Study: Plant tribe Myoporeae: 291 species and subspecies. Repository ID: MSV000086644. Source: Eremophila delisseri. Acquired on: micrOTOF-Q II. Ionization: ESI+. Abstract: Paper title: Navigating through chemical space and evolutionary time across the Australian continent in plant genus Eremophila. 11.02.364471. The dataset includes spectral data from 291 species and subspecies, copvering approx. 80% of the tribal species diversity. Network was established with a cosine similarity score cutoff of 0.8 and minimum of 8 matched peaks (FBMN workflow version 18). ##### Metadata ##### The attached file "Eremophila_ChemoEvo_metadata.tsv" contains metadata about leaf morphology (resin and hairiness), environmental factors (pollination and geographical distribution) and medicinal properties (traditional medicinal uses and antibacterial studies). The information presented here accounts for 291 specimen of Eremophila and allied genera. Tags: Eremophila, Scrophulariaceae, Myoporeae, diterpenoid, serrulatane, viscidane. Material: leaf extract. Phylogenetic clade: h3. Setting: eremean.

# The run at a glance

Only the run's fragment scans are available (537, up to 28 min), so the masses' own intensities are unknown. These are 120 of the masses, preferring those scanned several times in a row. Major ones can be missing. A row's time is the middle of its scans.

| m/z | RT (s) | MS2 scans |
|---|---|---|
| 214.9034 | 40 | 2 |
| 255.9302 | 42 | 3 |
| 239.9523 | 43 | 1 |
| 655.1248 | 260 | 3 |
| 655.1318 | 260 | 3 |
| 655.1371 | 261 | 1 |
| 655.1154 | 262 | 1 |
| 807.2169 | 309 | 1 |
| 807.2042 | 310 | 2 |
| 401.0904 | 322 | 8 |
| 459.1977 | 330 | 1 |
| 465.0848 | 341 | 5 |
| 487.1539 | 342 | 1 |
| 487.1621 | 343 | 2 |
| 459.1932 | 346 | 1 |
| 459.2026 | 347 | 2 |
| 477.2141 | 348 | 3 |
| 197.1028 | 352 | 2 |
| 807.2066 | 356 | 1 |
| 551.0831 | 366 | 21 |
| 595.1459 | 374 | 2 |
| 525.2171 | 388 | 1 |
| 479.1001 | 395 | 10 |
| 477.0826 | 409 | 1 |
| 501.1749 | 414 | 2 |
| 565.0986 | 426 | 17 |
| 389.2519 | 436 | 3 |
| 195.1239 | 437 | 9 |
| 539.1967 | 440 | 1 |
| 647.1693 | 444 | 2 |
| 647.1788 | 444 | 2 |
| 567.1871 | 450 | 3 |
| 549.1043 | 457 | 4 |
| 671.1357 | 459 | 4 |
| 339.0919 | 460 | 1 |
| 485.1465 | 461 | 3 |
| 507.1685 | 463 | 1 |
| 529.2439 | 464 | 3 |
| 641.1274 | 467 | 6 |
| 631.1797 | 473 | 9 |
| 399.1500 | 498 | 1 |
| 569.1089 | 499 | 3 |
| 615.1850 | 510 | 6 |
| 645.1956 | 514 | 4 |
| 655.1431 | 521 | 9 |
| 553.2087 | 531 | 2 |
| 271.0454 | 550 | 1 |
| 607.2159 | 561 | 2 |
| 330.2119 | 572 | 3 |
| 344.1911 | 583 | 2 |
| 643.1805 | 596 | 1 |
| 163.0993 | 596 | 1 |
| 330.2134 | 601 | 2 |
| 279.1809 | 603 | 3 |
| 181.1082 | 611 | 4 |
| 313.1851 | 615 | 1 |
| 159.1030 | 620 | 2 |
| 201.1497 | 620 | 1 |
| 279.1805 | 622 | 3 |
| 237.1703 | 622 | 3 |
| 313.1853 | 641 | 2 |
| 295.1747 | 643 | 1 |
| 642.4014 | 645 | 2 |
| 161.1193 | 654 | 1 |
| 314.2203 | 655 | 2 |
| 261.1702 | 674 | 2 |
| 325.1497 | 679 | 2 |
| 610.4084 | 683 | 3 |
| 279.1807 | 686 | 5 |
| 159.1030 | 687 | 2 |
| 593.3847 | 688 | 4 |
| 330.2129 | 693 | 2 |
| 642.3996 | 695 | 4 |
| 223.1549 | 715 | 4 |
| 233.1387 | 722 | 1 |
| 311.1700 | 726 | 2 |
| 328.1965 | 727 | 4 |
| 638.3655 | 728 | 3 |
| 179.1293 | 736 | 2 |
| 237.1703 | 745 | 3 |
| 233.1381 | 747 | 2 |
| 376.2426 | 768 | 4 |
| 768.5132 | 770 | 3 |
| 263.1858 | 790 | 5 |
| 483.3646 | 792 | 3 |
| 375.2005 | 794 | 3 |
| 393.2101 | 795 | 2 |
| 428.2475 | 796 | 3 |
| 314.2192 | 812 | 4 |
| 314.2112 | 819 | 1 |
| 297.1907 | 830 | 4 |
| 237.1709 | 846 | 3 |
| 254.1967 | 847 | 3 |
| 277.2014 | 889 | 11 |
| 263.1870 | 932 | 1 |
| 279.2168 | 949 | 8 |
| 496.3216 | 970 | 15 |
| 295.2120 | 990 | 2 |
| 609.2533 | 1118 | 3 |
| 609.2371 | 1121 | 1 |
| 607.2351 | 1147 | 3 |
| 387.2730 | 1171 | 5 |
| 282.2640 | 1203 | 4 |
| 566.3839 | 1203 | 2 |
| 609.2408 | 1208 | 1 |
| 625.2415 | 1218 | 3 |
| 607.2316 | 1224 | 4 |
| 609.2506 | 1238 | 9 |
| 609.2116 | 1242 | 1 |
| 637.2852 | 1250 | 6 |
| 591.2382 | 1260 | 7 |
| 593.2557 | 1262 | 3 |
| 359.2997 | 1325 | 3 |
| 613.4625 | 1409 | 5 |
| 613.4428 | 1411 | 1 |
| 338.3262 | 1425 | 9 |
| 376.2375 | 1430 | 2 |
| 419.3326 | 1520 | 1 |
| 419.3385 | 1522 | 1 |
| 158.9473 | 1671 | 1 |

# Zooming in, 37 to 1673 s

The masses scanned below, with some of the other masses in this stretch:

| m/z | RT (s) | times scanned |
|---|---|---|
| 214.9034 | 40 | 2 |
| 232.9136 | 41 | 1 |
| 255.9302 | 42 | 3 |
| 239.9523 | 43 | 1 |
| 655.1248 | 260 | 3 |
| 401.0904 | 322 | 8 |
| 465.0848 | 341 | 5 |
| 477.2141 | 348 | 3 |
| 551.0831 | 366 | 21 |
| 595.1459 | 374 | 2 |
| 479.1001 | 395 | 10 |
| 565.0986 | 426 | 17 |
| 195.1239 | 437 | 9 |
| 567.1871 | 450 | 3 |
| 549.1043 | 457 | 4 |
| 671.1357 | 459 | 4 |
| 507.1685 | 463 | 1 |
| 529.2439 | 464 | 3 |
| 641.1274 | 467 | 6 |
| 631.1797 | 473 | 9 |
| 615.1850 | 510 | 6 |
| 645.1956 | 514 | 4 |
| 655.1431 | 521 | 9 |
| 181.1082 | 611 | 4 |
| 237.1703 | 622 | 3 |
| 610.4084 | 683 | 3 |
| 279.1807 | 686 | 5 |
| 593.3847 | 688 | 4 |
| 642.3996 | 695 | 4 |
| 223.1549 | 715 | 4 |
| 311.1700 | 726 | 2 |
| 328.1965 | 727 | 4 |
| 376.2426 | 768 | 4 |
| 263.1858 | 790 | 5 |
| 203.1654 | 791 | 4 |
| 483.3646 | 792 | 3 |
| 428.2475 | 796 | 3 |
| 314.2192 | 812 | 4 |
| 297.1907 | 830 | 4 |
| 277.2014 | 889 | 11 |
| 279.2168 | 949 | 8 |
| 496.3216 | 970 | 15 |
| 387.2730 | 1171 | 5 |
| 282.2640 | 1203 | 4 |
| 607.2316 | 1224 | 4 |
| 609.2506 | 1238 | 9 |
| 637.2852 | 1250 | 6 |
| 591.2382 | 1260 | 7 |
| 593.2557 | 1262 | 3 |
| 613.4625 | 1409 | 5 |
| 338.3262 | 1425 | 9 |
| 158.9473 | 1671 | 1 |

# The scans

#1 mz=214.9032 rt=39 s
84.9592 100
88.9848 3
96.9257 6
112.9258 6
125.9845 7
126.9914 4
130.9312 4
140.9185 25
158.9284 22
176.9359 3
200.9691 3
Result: Reads as inorganic or metal-containing ion. Estimated probability 0.80.

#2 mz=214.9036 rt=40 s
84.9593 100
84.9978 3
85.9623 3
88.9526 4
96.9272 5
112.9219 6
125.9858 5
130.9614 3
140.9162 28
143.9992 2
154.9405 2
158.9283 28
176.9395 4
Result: Reads as inorganic or metal-containing ion. Estimated probability 0.80.

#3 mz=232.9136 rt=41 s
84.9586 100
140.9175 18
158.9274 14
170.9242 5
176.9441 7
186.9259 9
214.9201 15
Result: Reads as inorganic or metal-containing ion. Estimated probability 0.80.

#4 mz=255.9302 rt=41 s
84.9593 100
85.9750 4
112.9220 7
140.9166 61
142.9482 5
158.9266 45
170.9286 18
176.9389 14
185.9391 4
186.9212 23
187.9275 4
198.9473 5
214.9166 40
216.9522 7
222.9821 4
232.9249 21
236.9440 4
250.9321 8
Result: Reads as inorganic or metal-containing ion. Estimated probability 0.80.

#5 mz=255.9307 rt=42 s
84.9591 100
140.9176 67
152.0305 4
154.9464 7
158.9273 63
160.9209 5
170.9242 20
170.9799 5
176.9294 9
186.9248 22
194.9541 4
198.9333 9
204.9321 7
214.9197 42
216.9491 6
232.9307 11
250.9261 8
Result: Reads as inorganic or metal-containing ion. Estimated probability 0.80.

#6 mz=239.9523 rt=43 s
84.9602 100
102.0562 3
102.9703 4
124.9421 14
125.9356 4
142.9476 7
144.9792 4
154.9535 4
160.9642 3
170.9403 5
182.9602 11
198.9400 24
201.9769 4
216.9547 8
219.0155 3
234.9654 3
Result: Reads as inorganic or metal-containing ion. Estimated probability 0.80.

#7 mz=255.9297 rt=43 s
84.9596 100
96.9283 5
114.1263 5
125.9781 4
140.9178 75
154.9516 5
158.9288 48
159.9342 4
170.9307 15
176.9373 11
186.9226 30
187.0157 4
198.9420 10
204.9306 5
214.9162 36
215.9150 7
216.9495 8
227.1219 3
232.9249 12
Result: Reads as inorganic or metal-containing ion. Estimated probability 0.80.

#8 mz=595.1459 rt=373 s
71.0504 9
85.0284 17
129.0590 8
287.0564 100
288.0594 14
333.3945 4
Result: Tentatively Tiliroside, O=C(C=Cc1ccc(O)cc1)OCC1OC(Oc2c(-c3ccc(O)cc3)oc3cc(O)cc(O)c3c2=O)C(O)C(O)C1O or a related isomer (C30H26O13, [M+H]+). Estimated probability 0.66.
Possible structures for C30H26O13 [M+H]+ (probability):
Tiliroside, O=C(C=Cc1ccc(O)cc1)OCC1OC(Oc2c(-c3ccc(O)cc3)oc3cc(O)cc(O)c3c2=O)C(O)C(O)C1O (0.38)
something else (0.62)
Annotated peaks:
71.0504 C4H7O+
85.0284 C4H5O2+
287.0564 C15H11O6+

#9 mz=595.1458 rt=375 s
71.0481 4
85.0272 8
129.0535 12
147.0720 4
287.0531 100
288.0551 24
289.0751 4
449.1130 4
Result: Tentatively Tiliroside, O=C(C=Cc1ccc(O)cc1)OCC1OC(Oc2c(-c3ccc(O)cc3)oc3cc(O)cc(O)c3c2=O)C(O)C(O)C1O or a related isomer (C30H26O13, [M+H]+). Estimated probability 0.66. Class: Flavonoids.
Possible structures for C30H26O13 [M+H]+ (probability):
Tiliroside, O=C(C=Cc1ccc(O)cc1)OCC1OC(Oc2c(-c3ccc(O)cc3)oc3cc(O)cc(O)c3c2=O)C(O)C(O)C1O (0.38)
something else (0.62)
Annotated peaks:
85.0272 C4H5O2+
129.0535 C6H9O3+
287.0531 C15H11O6+

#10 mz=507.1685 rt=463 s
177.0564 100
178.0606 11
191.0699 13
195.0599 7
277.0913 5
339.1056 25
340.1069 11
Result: Likely formula C21H30O14 ([M+H]+, ion C21H31O14+). Estimated probability 0.86.
Annotated peaks:
177.0564 C10H9O3+
191.0699 C11H11O3+
277.0913 C11H17O8+
339.1056 C16H19O8+

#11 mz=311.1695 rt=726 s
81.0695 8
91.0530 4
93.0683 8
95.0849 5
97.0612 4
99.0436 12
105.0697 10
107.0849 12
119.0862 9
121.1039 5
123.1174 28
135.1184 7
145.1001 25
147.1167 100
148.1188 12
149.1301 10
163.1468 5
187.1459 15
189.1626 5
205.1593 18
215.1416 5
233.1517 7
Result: Ion formula probably C13H27O8+. The call may need more than this one scan. Estimated probability 0.51.
Possible structures for C13H26O8 [M+H]+ (probability):
O=COCCOCCOCCOCCOCCOCCO (0.31)
something else (0.69)
Annotated peaks:
81.0695 C6H9+
91.0530 C7H7+
93.0683 C7H9+
95.0849 C7H11+
99.0436 C5H7O2+
105.0697 C8H9+
107.0849 C8H11+
119.0862 C9H11+
123.1174 C9H15+
135.1184 C10H15+
145.1001 C11H13+
147.1167 C11H15+
163.1468 C12H19+

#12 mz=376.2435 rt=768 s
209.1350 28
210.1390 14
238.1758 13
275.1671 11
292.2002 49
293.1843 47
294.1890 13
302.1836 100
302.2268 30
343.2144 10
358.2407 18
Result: Ion formula probably C22H34NO4+. This scan alone may not settle the call.

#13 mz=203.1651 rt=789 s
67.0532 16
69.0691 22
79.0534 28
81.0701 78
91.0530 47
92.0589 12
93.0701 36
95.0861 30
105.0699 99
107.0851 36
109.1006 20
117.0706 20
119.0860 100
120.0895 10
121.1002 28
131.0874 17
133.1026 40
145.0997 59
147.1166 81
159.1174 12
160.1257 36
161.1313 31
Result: Ion formula probably C11H23O3+. This scan alone may not settle the call. Estimated probability 0.89.
Annotated peaks:
67.0532 C5H7+
69.0691 C5H9+
79.0534 C6H7+
81.0701 C6H9+
91.0530 C7H7+
93.0701 C7H9+
95.0861 C7H11+
105.0699 C8H9+
107.0851 C8H11+
109.1006 C8H13+
119.0860 C9H11+
121.1002 C9H13+
133.1026 C10H13+

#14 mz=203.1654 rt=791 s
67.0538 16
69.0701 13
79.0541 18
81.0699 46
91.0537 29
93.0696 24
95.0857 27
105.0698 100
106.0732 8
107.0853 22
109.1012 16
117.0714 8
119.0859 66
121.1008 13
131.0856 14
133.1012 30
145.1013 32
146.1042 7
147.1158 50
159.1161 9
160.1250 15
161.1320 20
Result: Ion formula C11H23O3+; adduct and structure open. This scan alone may not settle the call. Estimated probability 0.93.
Annotated peaks:
67.0538 C5H7+
69.0701 C5H9+
79.0541 C6H7+
81.0699 C6H9+
91.0537 C7H7+
93.0696 C7H9+
95.0857 C7H11+
105.0698 C8H9+
107.0853 C8H11+
109.1012 C8H13+
119.0859 C9H11+
121.1008 C9H13+
133.1012 C10H13+

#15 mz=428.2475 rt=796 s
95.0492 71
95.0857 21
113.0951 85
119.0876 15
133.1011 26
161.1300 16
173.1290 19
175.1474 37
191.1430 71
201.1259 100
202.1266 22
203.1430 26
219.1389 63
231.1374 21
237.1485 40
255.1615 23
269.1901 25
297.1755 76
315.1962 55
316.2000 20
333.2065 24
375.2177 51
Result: Ion formula probably C18H38NO10+. The call may need more than this one scan. Estimated probability 0.59.
Annotated peaks:
95.0492 C6H7O+
95.0857 C7H11+
113.0951 C7H13O+
133.1011 C10H13+
175.1474 C13H19+
191.1430 C13H19O+
201.1259 C14H17O+
203.1430 C14H19O+
219.1389 C14H19O2+
231.1374 C15H19O2+

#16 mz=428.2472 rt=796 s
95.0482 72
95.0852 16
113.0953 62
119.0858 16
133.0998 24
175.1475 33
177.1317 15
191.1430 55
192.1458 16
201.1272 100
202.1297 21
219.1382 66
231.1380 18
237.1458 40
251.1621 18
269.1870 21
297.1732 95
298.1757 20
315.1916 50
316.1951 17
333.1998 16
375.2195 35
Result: Ion formula probably C18H38NO10+. The call may need more than this one scan. Estimated probability 0.60.
Annotated peaks:
95.0482 C6H7O+
95.0852 C7H11+
113.0953 C7H13O+
119.0858 C9H11+
133.0998 C10H13+
175.1475 C13H19+
191.1430 C13H19O+
201.1272 C14H17O+
219.1382 C14H19O2+
231.1380 C15H19O2+
251.1621 C15H23O3+

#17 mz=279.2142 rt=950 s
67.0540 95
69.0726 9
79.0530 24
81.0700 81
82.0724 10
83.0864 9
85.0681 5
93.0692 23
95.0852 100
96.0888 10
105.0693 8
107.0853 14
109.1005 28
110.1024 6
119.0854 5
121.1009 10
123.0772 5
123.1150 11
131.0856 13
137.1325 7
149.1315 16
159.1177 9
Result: Ion formula probably C14H31O5+. The call may need more than this one scan. Estimated probability 0.56.
Annotated peaks:
67.0540 C5H7+
79.0530 C6H7+
81.0700 C6H9+
83.0864 C6H11+
93.0692 C7H9+
95.0852 C7H11+
105.0693 C8H9+
107.0853 C8H11+
109.1005 C8H13+
119.0854 C9H11+
121.1009 C9H13+
123.1150 C9H15+
131.0856 C10H11+
137.1325 C10H17+
149.1315 C11H17+

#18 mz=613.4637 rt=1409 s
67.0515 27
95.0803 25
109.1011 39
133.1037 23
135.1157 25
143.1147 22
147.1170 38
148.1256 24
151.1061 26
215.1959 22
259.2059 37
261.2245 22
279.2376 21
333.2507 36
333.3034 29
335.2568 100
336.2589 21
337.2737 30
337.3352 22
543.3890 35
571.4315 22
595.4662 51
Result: Likely Annomuricin B, CCCCCCCCCCCCC(O)C1CCC(C(O)CCCC(O)C(O)CCCCCC(O)CC2=CC(C)OC2=O)O1 or a close isomer (C35H64O8, [M+H]+). Estimated probability 0.70.
Annotated peaks:
109.1011 C8H13+
135.1157 C10H15+
147.1170 C11H15+
259.2059 C18H27O+
333.3034 C19H41O4+
335.2568 C21H35O3+
337.2737 C21H37O3+
543.3890 C30H55O8+ (C5H10 lost)

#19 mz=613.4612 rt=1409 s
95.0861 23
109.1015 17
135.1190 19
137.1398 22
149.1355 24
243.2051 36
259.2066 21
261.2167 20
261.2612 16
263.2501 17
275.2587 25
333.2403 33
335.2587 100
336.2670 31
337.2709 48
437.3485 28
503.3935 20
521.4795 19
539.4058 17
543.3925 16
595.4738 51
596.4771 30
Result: Ion formula probably C35H65O8+. This scan alone may not settle the call. Estimated probability 0.68.
Possible structures for C35H64O8 [M+H]+ (probability):
Annomuricin B, CCCCCCCCCCCCC(O)C1CCC(C(O)CCCC(O)C(O)CCCCCC(O)CC2=CC(C)OC2=O)O1 (0.24)
CCCCCCCCCCCCC(O)C1CCC(C(O)CCCCC(O)CCCCCC(O)CC2=CC(C)(O)OC2=O)O1 (0.12)
CCCCCCCCC(O)C(O)CCC(O)C1CCC(C(O)CCCCCCCCCCC(O)CC2=CC(C)OC2=O)O1 (0.03)
something else (0.61)
Annotated peaks:
95.0861 C7H11+
109.1015 C8H13+
259.2066 C18H27O+
275.2587 C16H35O3+
333.2403 C21H33O3+
335.2587 C21H35O3+
337.2709 C21H37O3+
437.3485 C23H49O7+
503.3935 C28H55O7+
543.3925 C30H55O8+ (C5H10 lost)

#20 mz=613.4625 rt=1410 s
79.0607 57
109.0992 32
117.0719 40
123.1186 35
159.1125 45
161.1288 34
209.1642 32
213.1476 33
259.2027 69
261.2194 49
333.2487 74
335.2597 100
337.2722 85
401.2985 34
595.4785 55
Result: Ion formula probably C35H65O8+. This scan alone may not settle the call.

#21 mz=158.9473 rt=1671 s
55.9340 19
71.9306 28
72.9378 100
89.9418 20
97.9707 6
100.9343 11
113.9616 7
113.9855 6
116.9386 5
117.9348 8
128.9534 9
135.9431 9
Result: Reads as inorganic or metal-containing ion. Estimated probability 0.80.

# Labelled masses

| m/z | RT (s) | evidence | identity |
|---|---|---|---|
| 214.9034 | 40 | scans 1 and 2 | probably an inorganic or metal-containing ion |
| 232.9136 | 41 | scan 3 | probably an inorganic or metal-containing ion |
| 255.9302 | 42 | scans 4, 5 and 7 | probably an inorganic or metal-containing ion |
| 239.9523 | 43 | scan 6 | probably an inorganic or metal-containing ion |
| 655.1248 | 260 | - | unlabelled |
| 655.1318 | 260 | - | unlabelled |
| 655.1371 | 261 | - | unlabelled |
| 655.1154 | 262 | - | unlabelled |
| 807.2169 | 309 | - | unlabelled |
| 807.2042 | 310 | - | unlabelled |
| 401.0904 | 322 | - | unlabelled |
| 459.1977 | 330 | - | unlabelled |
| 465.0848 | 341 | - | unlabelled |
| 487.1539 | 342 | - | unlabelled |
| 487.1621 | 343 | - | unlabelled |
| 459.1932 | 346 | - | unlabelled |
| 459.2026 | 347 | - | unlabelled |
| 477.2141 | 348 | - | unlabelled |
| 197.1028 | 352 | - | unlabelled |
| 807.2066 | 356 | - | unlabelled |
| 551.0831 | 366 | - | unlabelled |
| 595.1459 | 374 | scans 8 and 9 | tentatively Tiliroside or an isomer, C30H26O13 [M+H]+ |
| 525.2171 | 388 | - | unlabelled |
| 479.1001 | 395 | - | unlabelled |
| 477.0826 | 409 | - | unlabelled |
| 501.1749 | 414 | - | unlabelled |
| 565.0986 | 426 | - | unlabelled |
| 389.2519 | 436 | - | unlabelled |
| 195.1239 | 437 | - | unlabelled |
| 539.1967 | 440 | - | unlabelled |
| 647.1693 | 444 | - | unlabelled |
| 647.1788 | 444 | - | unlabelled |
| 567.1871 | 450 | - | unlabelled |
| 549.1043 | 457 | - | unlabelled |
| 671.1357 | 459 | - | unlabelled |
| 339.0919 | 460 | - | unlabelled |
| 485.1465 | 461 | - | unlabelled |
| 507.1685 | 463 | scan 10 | probably C21H30O14 [M+H]+ |
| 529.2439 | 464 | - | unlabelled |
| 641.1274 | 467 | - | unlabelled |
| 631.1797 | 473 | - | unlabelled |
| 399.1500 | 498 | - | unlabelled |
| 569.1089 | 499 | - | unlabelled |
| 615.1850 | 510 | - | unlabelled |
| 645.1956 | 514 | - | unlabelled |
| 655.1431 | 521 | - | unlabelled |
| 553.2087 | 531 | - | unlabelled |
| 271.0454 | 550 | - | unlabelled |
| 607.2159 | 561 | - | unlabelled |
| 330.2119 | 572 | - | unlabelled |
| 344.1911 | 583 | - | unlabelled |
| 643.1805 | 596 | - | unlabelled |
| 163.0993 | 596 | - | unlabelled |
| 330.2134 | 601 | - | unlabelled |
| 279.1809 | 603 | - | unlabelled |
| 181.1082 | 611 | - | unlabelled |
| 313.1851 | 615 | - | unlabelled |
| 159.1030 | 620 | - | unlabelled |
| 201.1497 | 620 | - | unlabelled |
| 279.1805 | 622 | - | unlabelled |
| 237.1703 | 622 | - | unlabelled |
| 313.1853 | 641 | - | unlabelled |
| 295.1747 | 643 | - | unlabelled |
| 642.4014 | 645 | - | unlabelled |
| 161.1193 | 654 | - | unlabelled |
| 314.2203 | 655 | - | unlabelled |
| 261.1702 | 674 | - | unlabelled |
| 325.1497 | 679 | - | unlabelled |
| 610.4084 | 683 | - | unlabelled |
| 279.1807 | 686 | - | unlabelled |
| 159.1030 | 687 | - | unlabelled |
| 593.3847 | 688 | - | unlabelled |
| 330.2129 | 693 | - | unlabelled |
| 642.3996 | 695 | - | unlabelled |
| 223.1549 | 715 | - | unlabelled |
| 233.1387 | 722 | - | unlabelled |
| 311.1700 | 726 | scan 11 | tentatively C13H27O8+ |
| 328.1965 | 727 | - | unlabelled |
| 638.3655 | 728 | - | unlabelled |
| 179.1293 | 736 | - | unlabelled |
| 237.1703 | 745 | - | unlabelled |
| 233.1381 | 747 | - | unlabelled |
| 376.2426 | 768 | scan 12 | tentatively C22H34NO4+ |
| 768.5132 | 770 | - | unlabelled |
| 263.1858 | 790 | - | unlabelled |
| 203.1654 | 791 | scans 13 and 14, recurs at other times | tentatively C11H23O3+ (perhaps background, or a peak's tail) |
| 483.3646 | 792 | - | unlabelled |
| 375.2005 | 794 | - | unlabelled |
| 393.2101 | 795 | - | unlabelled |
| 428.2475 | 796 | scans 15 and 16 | tentatively C18H38NO10+ |
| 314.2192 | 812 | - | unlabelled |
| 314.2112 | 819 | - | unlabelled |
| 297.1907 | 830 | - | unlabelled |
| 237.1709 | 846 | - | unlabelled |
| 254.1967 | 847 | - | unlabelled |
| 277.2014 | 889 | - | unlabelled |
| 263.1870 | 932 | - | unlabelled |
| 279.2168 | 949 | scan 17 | tentatively C14H31O5+ |
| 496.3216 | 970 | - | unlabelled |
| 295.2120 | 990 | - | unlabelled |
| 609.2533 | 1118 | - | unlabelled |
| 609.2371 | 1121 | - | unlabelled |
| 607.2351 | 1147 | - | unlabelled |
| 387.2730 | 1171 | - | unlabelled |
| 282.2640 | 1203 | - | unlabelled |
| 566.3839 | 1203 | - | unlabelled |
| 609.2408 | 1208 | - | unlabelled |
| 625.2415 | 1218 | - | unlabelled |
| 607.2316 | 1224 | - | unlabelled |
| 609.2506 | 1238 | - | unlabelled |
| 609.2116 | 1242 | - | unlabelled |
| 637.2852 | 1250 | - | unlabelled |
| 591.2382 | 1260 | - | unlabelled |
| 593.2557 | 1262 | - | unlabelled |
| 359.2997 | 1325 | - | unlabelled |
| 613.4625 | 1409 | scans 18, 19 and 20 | likely Annomuricin B or an isomer, C35H64O8 [M+H]+ |
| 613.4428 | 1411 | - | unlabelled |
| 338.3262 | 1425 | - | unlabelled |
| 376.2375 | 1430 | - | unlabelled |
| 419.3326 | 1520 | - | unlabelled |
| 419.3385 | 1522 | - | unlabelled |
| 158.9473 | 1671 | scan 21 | probably an inorganic or metal-containing ion |